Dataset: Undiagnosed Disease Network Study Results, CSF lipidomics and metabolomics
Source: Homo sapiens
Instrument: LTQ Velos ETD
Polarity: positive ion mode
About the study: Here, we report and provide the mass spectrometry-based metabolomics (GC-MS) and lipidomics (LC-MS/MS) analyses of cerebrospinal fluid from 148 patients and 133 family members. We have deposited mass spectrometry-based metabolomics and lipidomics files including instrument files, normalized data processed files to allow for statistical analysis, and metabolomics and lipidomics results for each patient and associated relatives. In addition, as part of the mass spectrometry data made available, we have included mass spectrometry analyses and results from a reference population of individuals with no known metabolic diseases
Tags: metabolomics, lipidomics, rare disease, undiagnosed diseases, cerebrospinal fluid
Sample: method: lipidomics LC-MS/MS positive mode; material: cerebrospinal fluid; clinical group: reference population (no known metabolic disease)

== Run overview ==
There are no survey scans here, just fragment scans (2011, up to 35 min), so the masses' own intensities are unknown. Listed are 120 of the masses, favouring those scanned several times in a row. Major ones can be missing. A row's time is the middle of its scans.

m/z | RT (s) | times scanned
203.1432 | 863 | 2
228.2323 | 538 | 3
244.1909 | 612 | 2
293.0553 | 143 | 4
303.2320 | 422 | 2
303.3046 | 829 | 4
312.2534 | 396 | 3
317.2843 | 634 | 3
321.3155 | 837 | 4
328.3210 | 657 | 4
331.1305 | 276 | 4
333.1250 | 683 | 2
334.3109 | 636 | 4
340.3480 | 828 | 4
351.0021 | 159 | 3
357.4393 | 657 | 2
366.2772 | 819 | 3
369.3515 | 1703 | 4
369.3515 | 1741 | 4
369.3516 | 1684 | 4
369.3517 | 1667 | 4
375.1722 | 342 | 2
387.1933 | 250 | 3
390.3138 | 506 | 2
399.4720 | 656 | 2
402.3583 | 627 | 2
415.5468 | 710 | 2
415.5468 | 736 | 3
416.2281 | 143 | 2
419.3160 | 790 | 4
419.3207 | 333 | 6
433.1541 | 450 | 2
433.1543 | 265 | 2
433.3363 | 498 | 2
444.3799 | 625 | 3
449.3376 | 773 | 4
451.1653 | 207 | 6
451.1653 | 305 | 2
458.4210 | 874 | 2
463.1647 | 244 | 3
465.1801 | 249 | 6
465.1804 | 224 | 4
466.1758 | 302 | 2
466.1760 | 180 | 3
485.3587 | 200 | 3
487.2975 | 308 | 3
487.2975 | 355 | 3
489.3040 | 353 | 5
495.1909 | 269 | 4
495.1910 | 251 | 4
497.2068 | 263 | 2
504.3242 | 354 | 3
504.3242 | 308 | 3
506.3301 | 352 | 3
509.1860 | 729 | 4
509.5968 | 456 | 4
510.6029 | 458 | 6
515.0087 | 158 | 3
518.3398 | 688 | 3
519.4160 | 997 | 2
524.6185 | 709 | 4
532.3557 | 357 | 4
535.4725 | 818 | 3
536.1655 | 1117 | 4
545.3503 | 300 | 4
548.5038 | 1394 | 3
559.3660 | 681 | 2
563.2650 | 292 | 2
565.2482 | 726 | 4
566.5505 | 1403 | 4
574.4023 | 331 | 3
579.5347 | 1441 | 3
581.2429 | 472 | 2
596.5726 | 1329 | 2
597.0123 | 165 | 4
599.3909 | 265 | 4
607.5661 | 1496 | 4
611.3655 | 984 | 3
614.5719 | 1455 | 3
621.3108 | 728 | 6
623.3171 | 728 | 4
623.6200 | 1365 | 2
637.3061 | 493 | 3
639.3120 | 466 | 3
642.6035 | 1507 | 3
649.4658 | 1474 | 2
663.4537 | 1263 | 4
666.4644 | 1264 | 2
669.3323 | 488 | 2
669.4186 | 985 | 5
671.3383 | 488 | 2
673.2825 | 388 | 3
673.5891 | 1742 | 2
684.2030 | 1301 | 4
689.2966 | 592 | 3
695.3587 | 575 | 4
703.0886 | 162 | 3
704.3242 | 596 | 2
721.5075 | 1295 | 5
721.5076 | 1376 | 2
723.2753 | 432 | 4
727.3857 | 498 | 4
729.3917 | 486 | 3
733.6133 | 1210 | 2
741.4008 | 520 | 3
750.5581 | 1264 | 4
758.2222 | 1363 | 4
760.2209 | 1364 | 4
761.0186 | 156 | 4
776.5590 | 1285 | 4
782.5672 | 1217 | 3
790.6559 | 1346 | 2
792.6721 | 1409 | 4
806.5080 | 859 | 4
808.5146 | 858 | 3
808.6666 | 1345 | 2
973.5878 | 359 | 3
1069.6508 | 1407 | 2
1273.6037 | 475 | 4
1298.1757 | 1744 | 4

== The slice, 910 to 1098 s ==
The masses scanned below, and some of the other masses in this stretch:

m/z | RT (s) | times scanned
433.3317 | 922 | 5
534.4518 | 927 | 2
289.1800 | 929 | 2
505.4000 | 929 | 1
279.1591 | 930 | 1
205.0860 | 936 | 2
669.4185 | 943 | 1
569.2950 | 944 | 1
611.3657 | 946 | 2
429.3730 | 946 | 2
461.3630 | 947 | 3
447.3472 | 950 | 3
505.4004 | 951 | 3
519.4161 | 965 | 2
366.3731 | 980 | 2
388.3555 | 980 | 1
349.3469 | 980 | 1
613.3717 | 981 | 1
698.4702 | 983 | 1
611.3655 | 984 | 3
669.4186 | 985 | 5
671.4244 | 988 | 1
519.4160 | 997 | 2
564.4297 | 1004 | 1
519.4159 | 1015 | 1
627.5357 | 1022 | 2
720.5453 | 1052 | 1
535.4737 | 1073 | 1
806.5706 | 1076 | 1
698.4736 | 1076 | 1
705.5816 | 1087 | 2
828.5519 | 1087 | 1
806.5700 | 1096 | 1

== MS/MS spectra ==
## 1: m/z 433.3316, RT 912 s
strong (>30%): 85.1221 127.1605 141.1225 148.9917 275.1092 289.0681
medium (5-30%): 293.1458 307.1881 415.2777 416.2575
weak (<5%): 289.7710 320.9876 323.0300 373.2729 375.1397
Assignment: Tentative composition C27H45O4+. Some main peaks are unassigned, so the spectrum may be mixed.

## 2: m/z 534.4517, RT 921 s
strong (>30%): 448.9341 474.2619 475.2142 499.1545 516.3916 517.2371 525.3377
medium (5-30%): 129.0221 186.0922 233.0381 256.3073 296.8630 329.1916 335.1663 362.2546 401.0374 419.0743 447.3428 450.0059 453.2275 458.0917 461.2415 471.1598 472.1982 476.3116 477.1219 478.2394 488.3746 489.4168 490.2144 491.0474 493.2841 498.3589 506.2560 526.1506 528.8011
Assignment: Tentative composition C33H60NO4+. This scan alone may not settle the call. Some main peaks are unassigned, so the spectrum may be mixed.

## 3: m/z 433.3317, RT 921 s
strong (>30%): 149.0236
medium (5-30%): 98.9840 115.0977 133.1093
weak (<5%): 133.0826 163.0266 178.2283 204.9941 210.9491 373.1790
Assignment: Tentative composition C27H45O4+. (p = 0.58).
Chance of each structure for C27H44O4 [M+H]+:
- 2-O-decyl 1-O-nonyl benzene-1,2-dicarboxylate, CCCCCCCCCCOC(=O)c1ccccc1C(=O)OCCCCCCCCC: 0.10
- other: 0.90
Assigned peaks:
- m/z 149.0236 C8H5O3+

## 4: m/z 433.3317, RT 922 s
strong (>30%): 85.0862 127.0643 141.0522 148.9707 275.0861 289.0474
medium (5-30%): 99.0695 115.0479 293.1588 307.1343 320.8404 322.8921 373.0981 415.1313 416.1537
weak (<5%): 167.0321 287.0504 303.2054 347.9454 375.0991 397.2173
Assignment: Tentative composition C27H45O4+. This scan alone may not settle the call. Some main peaks are unassigned, so the spectrum may be mixed.

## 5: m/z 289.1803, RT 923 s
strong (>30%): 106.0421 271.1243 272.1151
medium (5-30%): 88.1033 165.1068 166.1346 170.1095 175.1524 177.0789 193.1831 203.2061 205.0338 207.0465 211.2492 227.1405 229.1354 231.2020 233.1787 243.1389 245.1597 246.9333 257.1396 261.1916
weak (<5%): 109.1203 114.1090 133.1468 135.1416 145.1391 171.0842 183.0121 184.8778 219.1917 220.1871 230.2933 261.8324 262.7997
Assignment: Composition C18H25O3+; not identified further. This scan alone may not settle the call. Some main peaks are unassigned, so the spectrum may be mixed.

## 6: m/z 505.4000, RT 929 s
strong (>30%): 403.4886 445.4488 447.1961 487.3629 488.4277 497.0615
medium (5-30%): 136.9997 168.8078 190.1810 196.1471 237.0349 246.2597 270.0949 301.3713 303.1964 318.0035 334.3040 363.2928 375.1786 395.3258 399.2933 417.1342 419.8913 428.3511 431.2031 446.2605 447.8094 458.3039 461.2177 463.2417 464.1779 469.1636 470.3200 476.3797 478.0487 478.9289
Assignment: Tentative composition C30H53N2O4+. This scan alone may not settle the call. Some main peaks are unassigned, so the spectrum may be mixed.

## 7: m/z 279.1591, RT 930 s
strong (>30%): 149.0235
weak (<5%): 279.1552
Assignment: Likely formula C16H22O4 ([M+H]+, ion C16H23O4+). (p = 0.84). Likely class: Benzene and substituted derivatives.
Assigned peaks:
- m/z 149.0235 C8H5O3+

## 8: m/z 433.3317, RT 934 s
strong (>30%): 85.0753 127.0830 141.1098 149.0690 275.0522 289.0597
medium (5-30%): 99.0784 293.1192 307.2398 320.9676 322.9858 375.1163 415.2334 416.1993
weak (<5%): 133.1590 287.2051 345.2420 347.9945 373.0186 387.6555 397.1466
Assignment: Tentative composition C27H45O4+. This scan alone may not settle the call. Some main peaks are unassigned, so the spectrum may be mixed.

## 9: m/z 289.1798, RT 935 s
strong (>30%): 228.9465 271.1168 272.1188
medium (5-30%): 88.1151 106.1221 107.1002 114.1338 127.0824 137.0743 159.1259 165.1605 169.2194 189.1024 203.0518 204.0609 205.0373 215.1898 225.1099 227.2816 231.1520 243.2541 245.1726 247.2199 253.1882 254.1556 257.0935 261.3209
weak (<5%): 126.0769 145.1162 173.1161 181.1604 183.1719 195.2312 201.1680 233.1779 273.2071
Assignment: Composition C18H25O3+; not identified further. This scan alone may not settle the call. Some main peaks are unassigned, so the spectrum may be mixed.

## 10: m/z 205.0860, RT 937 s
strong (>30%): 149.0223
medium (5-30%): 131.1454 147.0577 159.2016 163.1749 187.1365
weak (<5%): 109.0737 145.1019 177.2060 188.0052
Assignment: Tentative composition C12H13O3+. This scan alone may not settle the call.

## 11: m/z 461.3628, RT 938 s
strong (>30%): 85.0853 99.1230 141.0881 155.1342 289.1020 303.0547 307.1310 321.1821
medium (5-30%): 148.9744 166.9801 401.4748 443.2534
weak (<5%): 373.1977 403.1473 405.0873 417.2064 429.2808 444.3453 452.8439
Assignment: Tentative composition C29H49O4+. This scan alone may not settle the call. Some main peaks are unassigned, so the spectrum may be mixed.

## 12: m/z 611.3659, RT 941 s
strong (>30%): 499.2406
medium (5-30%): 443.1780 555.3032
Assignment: Tentative composition C40H52O3P+. (p = 0.66). Likely class: Benzene and substituted derivatives.
Chance of each structure for C40H51O3P [M+H]+:
- CC(C)(C)c1ccc(OP(Oc2ccc(-c3ccccc3)cc2)Oc2ccc(C(C)(C)C)cc2C(C)(C)C)c(C(C)(C)C)c1 (in silico): 0.10
- other: 0.90
Assigned peaks:
- m/z 555.3032 C36H44O3P+
- m/z 499.2406 C32H36O3P+
- m/z 443.1780 C28H28O3P+

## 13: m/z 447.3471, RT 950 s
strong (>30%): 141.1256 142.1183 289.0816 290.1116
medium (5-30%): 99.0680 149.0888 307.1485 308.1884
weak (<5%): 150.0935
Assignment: Tentative composition C28H47O4+. This scan alone may not settle the call. Some main peaks are unassigned, so the spectrum may be mixed.

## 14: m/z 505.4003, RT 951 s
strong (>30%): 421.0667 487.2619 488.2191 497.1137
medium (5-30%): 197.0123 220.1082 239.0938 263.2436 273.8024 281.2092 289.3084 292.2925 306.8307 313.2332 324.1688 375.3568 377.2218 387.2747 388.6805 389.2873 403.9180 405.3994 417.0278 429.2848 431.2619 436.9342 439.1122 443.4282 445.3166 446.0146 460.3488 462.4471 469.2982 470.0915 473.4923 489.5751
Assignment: Tentative composition C30H53N2O4+. This scan alone may not settle the call. Some main peaks are unassigned, so the spectrum may be mixed.

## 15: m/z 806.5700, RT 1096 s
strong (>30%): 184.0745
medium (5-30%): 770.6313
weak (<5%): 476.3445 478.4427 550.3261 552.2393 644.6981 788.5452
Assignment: Lipid: PC 38:6 (C46H80NO8P, [M+H]+).
Assigned peaks:
- m/z 184.0745 C5H15NO4P+

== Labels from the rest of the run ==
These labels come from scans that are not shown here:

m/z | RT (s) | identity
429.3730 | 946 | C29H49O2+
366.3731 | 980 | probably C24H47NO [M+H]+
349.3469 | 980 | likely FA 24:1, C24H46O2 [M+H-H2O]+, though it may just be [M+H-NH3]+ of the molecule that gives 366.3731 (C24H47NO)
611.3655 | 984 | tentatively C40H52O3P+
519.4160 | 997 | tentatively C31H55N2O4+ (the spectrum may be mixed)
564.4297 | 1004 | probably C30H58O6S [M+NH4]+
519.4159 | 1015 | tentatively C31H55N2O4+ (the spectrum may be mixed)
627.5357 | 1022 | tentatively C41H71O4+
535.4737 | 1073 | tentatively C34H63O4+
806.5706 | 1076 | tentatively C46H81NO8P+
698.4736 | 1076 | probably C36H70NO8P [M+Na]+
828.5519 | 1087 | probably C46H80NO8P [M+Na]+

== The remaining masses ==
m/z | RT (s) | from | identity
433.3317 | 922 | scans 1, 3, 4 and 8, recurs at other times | tentatively C27H45O4+ (the spectrum may be mixed) (perhaps background, or a peak's tail)
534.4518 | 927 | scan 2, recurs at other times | tentatively C33H60NO4+ (the spectrum may be mixed) (perhaps background, or a peak's tail)
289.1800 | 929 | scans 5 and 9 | probably C18H25O3+ (the spectrum may be mixed)
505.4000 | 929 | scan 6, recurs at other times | tentatively C30H53N2O4+ (the spectrum may be mixed) (perhaps background, or a peak's tail)
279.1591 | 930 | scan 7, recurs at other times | probably C16H22O4 [M+H]+ (perhaps background, or a peak's tail)
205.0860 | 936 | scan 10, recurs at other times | tentatively C12H13O3+ (perhaps background, or a peak's tail)
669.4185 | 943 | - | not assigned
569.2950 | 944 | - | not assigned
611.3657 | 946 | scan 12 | tentatively C40H52O3P+
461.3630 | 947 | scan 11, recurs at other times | tentatively C29H49O4+ (the spectrum may be mixed) (perhaps background, or a peak's tail)
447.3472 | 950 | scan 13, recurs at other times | tentatively C28H47O4+ (the spectrum may be mixed) (perhaps background, or a peak's tail)
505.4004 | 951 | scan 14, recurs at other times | tentatively C30H53N2O4+ (the spectrum may be mixed) (perhaps background, or a peak's tail)
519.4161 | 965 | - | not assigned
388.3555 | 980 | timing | probably [M+Na]+ of the molecule that gives 366.3731 (C24H47NO)
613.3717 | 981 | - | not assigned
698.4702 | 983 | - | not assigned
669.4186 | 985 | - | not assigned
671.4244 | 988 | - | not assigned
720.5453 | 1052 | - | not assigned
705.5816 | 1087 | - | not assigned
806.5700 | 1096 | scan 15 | PC 38:6, C46H80NO8P [M+H]+

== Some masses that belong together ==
- At 980 s, 2 masses probably come from one molecule, C24H47NO: 366.3731 [M+H]+ and 388.3555 [M+Na]+.